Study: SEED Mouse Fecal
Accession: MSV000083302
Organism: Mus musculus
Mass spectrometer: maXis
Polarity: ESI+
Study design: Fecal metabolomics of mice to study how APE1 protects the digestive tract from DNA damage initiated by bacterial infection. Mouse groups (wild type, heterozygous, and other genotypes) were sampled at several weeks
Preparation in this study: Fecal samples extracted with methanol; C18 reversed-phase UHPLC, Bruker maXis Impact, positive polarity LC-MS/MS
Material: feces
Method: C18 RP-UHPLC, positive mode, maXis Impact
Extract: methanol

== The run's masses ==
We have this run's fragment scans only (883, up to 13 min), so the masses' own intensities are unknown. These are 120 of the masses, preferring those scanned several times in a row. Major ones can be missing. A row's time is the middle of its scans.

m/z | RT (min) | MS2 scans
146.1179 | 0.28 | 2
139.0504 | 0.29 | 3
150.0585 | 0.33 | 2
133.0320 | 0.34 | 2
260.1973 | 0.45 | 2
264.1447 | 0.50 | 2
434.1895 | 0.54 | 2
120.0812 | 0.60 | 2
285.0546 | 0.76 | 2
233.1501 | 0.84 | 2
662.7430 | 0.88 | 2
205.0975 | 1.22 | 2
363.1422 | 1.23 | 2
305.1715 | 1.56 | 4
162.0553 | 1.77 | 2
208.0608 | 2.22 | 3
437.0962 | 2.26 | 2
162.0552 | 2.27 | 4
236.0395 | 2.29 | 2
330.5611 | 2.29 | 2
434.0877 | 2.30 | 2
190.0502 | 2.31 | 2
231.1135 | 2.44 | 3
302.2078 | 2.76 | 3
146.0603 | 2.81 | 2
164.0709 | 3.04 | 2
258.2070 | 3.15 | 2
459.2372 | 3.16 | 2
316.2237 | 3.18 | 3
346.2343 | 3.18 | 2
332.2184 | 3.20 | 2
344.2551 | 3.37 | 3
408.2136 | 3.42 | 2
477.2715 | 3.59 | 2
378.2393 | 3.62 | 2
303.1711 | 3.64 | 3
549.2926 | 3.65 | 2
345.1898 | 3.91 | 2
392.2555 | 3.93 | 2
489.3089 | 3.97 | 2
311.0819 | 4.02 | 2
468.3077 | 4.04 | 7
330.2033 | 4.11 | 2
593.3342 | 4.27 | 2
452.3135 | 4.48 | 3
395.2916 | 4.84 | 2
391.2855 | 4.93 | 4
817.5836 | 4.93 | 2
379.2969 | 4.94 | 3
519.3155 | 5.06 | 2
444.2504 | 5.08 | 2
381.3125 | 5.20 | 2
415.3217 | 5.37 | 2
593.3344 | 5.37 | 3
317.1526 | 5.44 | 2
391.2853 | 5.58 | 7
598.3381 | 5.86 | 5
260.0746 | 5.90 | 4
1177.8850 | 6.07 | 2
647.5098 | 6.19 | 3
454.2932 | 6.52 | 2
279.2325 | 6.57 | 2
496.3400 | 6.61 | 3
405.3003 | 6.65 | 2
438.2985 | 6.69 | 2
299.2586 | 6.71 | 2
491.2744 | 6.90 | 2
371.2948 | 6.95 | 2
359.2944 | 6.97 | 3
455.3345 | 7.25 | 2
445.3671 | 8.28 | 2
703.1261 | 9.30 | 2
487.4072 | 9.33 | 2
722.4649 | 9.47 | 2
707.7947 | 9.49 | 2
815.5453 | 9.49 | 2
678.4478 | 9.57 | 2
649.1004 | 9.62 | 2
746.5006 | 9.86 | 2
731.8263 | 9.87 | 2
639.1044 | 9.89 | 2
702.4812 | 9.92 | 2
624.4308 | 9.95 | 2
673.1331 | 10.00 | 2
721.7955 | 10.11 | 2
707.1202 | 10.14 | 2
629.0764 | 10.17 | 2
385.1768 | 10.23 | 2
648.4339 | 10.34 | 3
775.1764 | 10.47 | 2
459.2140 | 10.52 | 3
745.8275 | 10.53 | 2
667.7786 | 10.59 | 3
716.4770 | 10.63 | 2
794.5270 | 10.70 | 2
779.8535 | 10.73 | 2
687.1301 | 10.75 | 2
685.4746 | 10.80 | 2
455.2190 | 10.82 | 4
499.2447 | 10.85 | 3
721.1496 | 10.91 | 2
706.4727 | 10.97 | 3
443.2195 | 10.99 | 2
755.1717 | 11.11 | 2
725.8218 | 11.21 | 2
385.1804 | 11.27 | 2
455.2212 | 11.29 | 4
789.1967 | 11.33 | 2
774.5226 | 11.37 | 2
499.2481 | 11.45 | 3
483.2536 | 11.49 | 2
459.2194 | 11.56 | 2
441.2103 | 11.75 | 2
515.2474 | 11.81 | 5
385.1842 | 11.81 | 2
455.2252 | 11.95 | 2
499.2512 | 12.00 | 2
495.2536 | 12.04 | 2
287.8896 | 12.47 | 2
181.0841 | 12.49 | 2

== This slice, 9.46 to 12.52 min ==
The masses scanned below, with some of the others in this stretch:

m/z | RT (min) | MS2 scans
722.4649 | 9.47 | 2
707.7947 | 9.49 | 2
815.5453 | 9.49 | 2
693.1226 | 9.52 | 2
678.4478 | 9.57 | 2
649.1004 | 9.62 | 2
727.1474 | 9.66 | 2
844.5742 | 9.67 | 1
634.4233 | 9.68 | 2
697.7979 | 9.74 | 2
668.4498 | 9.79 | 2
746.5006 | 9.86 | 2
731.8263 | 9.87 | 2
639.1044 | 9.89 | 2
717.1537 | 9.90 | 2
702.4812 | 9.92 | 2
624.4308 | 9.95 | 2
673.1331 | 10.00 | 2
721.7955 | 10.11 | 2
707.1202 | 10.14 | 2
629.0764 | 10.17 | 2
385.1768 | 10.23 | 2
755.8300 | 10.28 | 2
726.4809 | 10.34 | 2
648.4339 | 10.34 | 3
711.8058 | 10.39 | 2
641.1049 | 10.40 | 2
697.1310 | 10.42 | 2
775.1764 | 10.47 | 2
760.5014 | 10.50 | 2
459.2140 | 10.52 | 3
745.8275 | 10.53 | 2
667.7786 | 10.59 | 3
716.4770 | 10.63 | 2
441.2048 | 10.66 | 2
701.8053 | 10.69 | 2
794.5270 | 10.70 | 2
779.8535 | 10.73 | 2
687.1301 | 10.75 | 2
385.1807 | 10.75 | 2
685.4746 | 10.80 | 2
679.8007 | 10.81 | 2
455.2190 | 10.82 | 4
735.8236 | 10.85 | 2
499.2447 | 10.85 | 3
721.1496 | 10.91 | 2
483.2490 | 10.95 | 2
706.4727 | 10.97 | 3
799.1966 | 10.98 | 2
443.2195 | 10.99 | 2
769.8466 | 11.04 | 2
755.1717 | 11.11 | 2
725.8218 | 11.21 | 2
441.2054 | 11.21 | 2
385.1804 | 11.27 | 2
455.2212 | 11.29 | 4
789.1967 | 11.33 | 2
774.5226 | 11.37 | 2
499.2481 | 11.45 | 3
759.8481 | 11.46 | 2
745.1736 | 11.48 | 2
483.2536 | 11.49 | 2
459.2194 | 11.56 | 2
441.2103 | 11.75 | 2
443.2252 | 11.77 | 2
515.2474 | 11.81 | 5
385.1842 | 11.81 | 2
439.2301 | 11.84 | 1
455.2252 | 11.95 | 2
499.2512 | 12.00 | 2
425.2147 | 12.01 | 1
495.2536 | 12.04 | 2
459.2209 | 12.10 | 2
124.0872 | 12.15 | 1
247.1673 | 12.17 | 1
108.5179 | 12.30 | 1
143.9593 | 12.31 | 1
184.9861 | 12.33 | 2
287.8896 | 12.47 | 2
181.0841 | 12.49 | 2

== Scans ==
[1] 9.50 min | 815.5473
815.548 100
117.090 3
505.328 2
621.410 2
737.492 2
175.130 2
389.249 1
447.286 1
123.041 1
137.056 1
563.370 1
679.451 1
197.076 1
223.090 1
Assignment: Formula: undetermined. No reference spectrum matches.

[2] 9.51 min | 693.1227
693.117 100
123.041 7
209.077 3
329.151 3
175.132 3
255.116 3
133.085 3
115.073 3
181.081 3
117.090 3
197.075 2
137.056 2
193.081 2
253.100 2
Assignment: Formula: undetermined. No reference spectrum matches.

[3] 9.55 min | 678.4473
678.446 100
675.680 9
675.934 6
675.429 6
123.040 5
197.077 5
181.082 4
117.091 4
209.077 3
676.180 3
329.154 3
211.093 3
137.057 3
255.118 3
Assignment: Fragments with one fitting formula: 117.091 C6H13O2+. Formula: undetermined. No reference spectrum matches.

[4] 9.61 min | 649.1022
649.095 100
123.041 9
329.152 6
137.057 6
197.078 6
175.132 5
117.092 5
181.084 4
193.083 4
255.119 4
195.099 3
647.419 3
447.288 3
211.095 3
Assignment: Fragments with one fitting formula: 117.092 C6H13O2+. Formula: undetermined. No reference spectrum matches.

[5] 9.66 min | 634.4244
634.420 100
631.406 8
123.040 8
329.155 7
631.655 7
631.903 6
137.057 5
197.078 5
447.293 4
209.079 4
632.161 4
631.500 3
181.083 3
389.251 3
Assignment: Formula: undetermined. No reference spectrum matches.

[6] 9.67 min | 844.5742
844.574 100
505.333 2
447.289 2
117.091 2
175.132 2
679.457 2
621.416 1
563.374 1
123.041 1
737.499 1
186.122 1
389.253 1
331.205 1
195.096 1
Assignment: Fragments with one fitting formula: 117.091 C6H13O2+. Formula: undetermined. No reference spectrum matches.

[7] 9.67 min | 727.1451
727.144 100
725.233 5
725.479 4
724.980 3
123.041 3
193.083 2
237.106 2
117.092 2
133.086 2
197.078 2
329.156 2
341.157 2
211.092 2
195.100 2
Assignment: Fragments with one fitting formula: 133.086 C6H13O3+, 117.092 C6H13O2+. Often a marker: 133.086 (polyethylene glycol unit); isomers are possible. Formula: undetermined. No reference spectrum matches.

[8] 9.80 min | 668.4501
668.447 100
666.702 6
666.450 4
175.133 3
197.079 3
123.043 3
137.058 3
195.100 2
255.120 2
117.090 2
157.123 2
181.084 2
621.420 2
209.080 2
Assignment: Fragments with one fitting formula: 157.123 C9H17O2+. Formula: undetermined. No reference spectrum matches.

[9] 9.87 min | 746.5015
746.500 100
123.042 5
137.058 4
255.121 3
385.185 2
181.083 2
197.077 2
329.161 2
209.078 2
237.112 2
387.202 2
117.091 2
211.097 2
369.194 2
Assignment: Formula: undetermined. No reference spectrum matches.

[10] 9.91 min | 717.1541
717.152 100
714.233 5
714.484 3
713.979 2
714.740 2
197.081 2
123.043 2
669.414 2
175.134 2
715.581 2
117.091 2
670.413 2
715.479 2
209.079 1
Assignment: Formula: undetermined. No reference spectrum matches.

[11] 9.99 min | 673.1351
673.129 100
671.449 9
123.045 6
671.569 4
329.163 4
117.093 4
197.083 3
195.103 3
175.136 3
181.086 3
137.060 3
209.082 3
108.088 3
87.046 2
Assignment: Fragments with one fitting formula: 137.060 C8H9O2+. Formula: undetermined. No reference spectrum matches.

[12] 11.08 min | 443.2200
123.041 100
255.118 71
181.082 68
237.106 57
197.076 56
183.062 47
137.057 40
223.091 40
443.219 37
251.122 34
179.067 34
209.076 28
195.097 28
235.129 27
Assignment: Tentative composition C24H31N2O6+. This spectrum alone may not be enough to confirm it.

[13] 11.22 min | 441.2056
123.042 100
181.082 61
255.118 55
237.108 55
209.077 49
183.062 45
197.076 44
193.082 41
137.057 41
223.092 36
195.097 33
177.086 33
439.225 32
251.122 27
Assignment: Formula: undetermined. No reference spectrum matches.

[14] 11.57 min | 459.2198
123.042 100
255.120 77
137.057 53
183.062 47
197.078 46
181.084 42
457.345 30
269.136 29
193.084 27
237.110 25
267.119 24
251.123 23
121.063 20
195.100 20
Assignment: Tentative composition C20H36NaO10+. Another ion of the same compound would help confirm this. Confidence 0.67.
Assigned peaks: 121.063 = C6H10NaO+ | 137.057 = C6H10NaO2+ | 181.084 = C8H14NaO3+ | 193.084 = C9H14NaO3+ | 195.100 = C9H16NaO3+ | 237.110 = C11H18NaO4+ | 255.120 = C11H20NaO5+ | 269.136 = C12H22NaO5+ (loss of C8H14O5)

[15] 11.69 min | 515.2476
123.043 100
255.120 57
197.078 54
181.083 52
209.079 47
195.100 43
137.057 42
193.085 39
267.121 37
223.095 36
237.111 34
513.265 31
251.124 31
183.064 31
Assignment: Tentative composition C21H35N6O9+. This spectrum alone may not be enough to confirm it. Confidence 0.78.
Assigned peaks: 193.085 = C9H11N3O2+• | 195.100 = C7H11N6O+ | 223.095 = C8H11N6O2+ | 237.111 = C9H13N6O2+ | 251.124 = C9H19N2O6+

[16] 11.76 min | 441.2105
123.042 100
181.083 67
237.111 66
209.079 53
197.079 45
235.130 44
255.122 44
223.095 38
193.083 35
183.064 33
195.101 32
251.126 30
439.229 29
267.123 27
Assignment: Likely formula C20H34O9 ([M+Na]+, ion C20H34NaO9+). A better scan would help confirm this. Confidence 0.72.
Assigned peaks: 181.083 = C8H14NaO3+ | 183.064 = C7H12NaO4+ | 193.083 = C9H14NaO3+ | 197.079 = C8H14NaO4+ | 209.079 = C9H14NaO4+ | 223.095 = C10H16NaO4+ | 237.111 = C11H18NaO4+ | 251.126 = C12H20NaO4+ (loss of C8H14O5) | 255.122 = C11H20NaO5+ (loss of C9H14O4) | 267.123 = C14H19O5+

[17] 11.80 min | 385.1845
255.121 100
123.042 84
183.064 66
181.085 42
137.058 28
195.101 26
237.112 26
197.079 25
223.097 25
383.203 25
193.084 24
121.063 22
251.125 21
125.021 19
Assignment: Tentative composition C17H30NaO8+. Confidence 0.60.
Assigned peaks: 121.063 = C6H10NaO+ | 125.021 = C4H6NaO3+ | 137.058 = C6H10NaO2+ | 181.085 = C8H14NaO3+ | 183.064 = C7H12NaO4+ | 193.084 = C9H14NaO3+ (loss of C8H16O5) | 197.079 = C8H14NaO4+ (loss of C9H16O4) | 255.121 = C11H20NaO5+ (loss of C6H10O3)

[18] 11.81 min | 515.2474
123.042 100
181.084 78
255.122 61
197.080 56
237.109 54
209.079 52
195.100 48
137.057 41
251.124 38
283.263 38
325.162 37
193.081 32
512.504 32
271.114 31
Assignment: Tentative composition C21H35N6O9+. This spectrum alone may not be enough to confirm it. Confidence 0.82.
Assigned peaks: 181.084 = C6H9N6O+ | 195.100 = C7H11N6O+ | 197.080 = C6H9N6O2+ | 209.079 = C7H9N6O2+ | 237.109 = C8H17N2O6+ | 251.124 = C9H19N2O6+ | 255.122 = C11H17N3O4+• | 271.114 = C8H19N2O8+

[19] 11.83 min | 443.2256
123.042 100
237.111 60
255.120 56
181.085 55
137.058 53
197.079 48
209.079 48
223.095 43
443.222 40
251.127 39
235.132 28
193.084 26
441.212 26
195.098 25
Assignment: Tentative composition C20H36NaO9+. Another ion of the same compound would help confirm this. Confidence 0.76.
Assigned peaks: 137.058 = C6H10NaO2+ | 181.085 = C8H14NaO3+ | 193.084 = C9H14NaO3+ | 197.079 = C8H14NaO4+ | 209.079 = C9H14NaO4+ | 223.095 = C10H16NaO4+ | 235.132 = C12H20NaO3+ | 237.111 = C11H18NaO4+ | 251.127 = C12H20NaO4+ (loss of C8H16O5) | 443.222 = C20H36NaO9+ precursor

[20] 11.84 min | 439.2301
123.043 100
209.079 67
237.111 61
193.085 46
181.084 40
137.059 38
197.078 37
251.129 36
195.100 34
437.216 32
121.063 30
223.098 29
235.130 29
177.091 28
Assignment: Tentative composition C21H36NaO8+. This spectrum alone may not be enough to confirm it. Confidence 0.68.
Assigned peaks: 121.063 = C6H10NaO+ | 137.059 = C6H10NaO2+ | 177.091 = C11H13O2+ | 181.084 = C8H14NaO3+ | 193.085 = C9H14NaO3+ | 195.100 = C9H16NaO3+ | 197.078 = C8H14NaO4+ | 209.079 = C9H14NaO4+ | 223.098 = C12H15O4+ | 237.111 = C11H18NaO4+ | 251.129 = C14H19O4+

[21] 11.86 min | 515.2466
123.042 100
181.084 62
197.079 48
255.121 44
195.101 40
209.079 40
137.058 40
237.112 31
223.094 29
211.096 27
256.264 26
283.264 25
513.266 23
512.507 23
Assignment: Tentative composition C21H35N6O9+. This spectrum alone may not be enough to confirm it. Confidence 0.75.
Assigned peaks: 181.084 = C6H9N6O+ | 195.101 = C9H13N3O2+• | 197.079 = C6H9N6O2+ | 209.079 = C7H9N6O2+ | 211.096 = C9H13N3O3+• | 237.112 = C11H15N3O3+• | 255.121 = C9H15N6O3+

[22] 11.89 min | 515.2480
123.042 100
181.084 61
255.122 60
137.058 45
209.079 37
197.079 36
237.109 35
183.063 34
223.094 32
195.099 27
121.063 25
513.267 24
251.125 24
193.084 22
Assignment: Tentative composition C21H35N6O9+. This spectrum alone may not be enough to confirm it. Confidence 0.73.
Assigned peaks: 121.063 = C6H7N3+• | 181.084 = C6H9N6O+ | 193.084 = C7H9N6O+ | 197.079 = C6H9N6O2+ | 209.079 = C7H9N6O2+ | 237.109 = C8H17N2O6+ | 251.125 = C9H19N2O6+ | 255.122 = C9H15N6O3+

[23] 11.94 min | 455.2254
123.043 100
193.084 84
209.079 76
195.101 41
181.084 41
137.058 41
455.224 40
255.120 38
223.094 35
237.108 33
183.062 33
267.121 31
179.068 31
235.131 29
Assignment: Likely formula C21H36O9 ([M+Na]+, ion C21H36NaO9+). Confidence 0.88.
Assigned peaks: 137.058 = C6H10NaO2+ | 179.068 = C8H12NaO3+ | 181.084 = C8H14NaO3+ | 193.084 = C9H14NaO3+ | 209.079 = C9H14NaO4+ | 223.094 = C10H16NaO4+ | 235.131 = C12H20NaO3+ | 267.121 = C12H20NaO5+ (loss of C9H16O4) | 455.224 = C21H36NaO9+ precursor

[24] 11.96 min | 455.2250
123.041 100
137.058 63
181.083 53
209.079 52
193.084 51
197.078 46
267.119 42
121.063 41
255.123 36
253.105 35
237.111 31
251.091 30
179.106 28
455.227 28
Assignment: Likely formula C21H36O9 ([M+Na]+, ion C21H36NaO9+). A better scan would help confirm this. Confidence 0.74.
Assigned peaks: 121.063 = C6H10NaO+ | 137.058 = C6H10NaO2+ | 179.106 = C9H16NaO2+ | 181.083 = C8H14NaO3+ | 193.084 = C9H14NaO3+ | 197.078 = C8H14NaO4+ | 209.079 = C9H14NaO4+ | 237.111 = C11H18NaO4+ | 251.091 = C11H16NaO5+ | 253.105 = C11H18NaO5+ | 255.123 = C13H19O5+ | 455.227 = C21H36NaO9+ precursor

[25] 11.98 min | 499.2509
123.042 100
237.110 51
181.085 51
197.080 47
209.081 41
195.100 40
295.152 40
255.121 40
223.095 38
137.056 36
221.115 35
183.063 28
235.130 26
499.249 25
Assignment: Tentative composition C23H40NaO10+. A better scan would help confirm this. Confidence 0.66.
Assigned peaks: 181.085 = C8H14NaO3+ | 183.063 = C7H12NaO4+ | 195.100 = C9H16NaO3+ | 197.080 = C8H14NaO4+ | 209.081 = C11H13O4+ | 221.115 = C11H18NaO3+ | 223.095 = C10H16NaO4+ | 237.110 = C11H18NaO4+ | 255.121 = C11H20NaO5+ | 295.152 = C14H24NaO5+ | 499.249 = C23H40NaO10+ precursor

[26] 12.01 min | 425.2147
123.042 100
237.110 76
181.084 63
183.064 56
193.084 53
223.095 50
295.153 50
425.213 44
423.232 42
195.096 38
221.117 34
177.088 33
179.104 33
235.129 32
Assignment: Likely formula C20H34O8 ([M+Na]+, ion C20H34NaO8+). A better scan would help confirm this. Confidence 0.75.
Assigned peaks: 179.104 = C9H16NaO2+ | 181.084 = C8H14NaO3+ | 183.064 = C7H12NaO4+ | 193.084 = C9H14NaO3+ | 221.117 = C13H17O3+ | 223.095 = C10H16NaO4+ | 237.110 = C11H18NaO4+ (loss of C9H16O4) | 295.153 = C14H24NaO5+ (loss of C6H10O3) | 425.213 = C20H34NaO8+ precursor

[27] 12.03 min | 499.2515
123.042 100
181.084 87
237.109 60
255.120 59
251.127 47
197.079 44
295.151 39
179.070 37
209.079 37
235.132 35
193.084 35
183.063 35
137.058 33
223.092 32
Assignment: Tentative composition C23H40NaO10+. A better scan would help confirm this. Confidence 0.73.
Assigned peaks: 137.058 = C6H10NaO2+ | 181.084 = C8H14NaO3+ | 183.063 = C7H12NaO4+ | 193.084 = C9H14NaO3+ | 197.079 = C8H14NaO4+ | 209.079 = C9H14NaO4+ | 235.132 = C12H20NaO3+ | 251.127 = C12H20NaO4+

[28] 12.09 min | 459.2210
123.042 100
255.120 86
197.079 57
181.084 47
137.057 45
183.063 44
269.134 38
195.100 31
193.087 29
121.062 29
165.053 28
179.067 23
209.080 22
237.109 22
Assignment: Tentative composition C20H36NaO10+. Another ion of the same compound would help confirm this. Confidence 0.54.
Assigned peaks: 137.057 = C6H10NaO2+ | 165.053 = C7H10NaO3+ | 181.084 = C8H14NaO3+ | 183.063 = C7H12NaO4+ | 193.087 = C11H13O3+ | 195.100 = C9H16NaO3+ | 197.079 = C8H14NaO4+ | 209.080 = C9H14NaO4+ | 255.120 = C11H20NaO5+

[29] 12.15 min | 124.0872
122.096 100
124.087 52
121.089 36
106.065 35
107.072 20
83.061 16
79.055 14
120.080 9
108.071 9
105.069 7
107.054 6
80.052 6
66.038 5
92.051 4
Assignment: Composition C6H10N3+; not identified further. A better scan would help confirm this. Much of the strong signal is not assigned to this ion.

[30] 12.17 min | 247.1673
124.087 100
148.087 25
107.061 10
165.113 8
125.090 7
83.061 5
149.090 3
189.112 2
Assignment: Tentative composition C12H19N6+. Confidence 0.74.
Assigned peaks: 83.061 = C4H7N2+ (loss of C8H12N4) | 107.061 = C6H7N2+ (loss of C6H12N4) | 124.087 = C6H10N3+ (loss of C6H9N3) | 148.087 = C8H10N3+ (loss of C4H9N3) | 165.113 = C8H13N4+ (loss of C4H6N2)

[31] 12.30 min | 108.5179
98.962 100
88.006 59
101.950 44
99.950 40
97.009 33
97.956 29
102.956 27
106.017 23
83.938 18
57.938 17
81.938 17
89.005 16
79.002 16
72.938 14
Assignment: Likely inorganic or metal-containing ion. Confidence 0.80.

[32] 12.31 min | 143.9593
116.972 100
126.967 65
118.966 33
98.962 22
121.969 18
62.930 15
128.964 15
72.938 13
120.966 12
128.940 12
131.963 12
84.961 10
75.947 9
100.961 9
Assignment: Likely inorganic or metal-containing ion. Confidence 0.80.

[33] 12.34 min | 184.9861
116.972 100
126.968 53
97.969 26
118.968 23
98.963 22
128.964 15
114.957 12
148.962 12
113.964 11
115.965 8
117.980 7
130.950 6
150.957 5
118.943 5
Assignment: Likely inorganic or metal-containing ion. Confidence 0.80.

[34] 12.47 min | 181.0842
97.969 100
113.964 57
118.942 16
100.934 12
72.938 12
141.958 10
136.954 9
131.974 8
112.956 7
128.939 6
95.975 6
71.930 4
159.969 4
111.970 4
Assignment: Likely inorganic or metal-containing ion. Confidence 0.80.

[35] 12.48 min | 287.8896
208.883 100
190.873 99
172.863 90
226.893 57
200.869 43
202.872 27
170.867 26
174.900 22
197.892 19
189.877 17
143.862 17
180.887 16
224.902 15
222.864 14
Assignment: Likely inorganic or metal-containing ion. Confidence 0.80.

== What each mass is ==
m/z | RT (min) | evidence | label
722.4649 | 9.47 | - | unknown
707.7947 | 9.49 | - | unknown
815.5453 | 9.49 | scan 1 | unknown
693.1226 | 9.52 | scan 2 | unknown
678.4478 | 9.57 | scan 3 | unknown
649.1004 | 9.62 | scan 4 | unknown
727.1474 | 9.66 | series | probably an ethoxylated polymer, in a series with steps of C2H4O
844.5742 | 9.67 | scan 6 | unknown
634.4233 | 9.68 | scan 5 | unknown
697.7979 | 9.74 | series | probably an ethoxylated polymer, in a series with steps of C2H4O
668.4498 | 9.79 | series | probably an ethoxylated polymer, in a series with steps of C2H4O
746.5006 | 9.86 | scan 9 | unknown
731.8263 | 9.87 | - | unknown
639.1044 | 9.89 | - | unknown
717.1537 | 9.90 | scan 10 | unknown
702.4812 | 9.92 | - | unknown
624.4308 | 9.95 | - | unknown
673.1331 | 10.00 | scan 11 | unknown
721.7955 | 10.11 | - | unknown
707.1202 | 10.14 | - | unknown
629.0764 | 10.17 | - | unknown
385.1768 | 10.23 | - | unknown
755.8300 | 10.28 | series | probably an ethoxylated polymer, in a series with steps of C2H4O
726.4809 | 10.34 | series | probably an ethoxylated polymer, in a series with steps of C2H4O
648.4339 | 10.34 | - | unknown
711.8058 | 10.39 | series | probably an ethoxylated polymer, in a series with steps of C2H4O
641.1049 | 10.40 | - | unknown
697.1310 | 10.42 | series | probably an ethoxylated polymer, in a series with steps of C2H4O
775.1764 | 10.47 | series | probably an ethoxylated polymer, in a series with steps of C2H4O
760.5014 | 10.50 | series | probably an ethoxylated polymer, in a series with steps of C2H4O
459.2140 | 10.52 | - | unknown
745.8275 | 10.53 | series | probably an ethoxylated polymer, in a series with steps of C2H4O
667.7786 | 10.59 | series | probably an ethoxylated polymer, in a series with steps of C2H4O
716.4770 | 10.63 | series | probably an ethoxylated polymer, in a series with steps of C2H4O
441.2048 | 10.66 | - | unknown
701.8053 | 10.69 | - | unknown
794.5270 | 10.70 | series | probably an ethoxylated polymer, in a series with steps of C2H4O
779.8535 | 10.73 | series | probably an ethoxylated polymer, in a series with steps of C2H4O
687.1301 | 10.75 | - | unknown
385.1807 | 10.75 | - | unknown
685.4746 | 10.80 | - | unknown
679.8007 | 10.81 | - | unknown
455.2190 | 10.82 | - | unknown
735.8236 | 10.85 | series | probably an ethoxylated polymer, in a series with steps of C2H4O
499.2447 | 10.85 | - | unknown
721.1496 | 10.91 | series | probably an ethoxylated polymer, in a series with steps of C2H4O
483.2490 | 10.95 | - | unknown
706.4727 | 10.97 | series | probably an ethoxylated polymer, in a series with steps of C2H4O
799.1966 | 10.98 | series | probably an ethoxylated polymer, in a series with steps of C2H4O
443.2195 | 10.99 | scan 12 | tentatively C24H31N2O6+
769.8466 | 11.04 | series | probably an ethoxylated polymer, in a series with steps of C2H4O
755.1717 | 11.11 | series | probably an ethoxylated polymer, in a series with steps of C2H4O
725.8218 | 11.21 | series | probably an ethoxylated polymer, in a series with steps of C2H4O
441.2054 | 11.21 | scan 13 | unknown
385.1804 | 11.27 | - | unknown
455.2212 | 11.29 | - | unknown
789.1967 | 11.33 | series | probably an ethoxylated polymer, in a series with steps of C2H4O
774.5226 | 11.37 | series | probably an ethoxylated polymer, in a series with steps of C2H4O
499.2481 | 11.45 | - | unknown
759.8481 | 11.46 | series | probably an ethoxylated polymer, in a series with steps of C2H4O
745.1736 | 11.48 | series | probably an ethoxylated polymer, in a series with steps of C2H4O
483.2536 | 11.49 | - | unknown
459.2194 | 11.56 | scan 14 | tentatively C20H36NaO10+
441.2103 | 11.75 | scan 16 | probably C20H34O9 [M+Na]+
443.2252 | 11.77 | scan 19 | tentatively C20H36NaO9+
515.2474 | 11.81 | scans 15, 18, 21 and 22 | tentatively C21H35N6O9+
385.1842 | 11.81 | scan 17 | tentatively C17H30NaO8+
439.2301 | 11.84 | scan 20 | tentatively C21H36NaO8+
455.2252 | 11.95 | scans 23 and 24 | probably C21H36O9 [M+Na]+
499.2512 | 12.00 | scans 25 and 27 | tentatively C23H40NaO10+
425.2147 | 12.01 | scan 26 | probably C20H34O8 [M+Na]+
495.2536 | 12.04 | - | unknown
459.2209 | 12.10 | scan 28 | tentatively C20H36NaO10+
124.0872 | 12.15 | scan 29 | probably C6H10N3+ (the spectrum may be mixed)
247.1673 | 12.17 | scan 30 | tentatively C12H19N6+
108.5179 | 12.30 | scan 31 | probably an inorganic or metal-containing ion
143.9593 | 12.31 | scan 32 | probably an inorganic or metal-containing ion
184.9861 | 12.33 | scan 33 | probably an inorganic or metal-containing ion
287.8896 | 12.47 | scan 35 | probably an inorganic or metal-containing ion
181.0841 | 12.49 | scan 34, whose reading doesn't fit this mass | unknown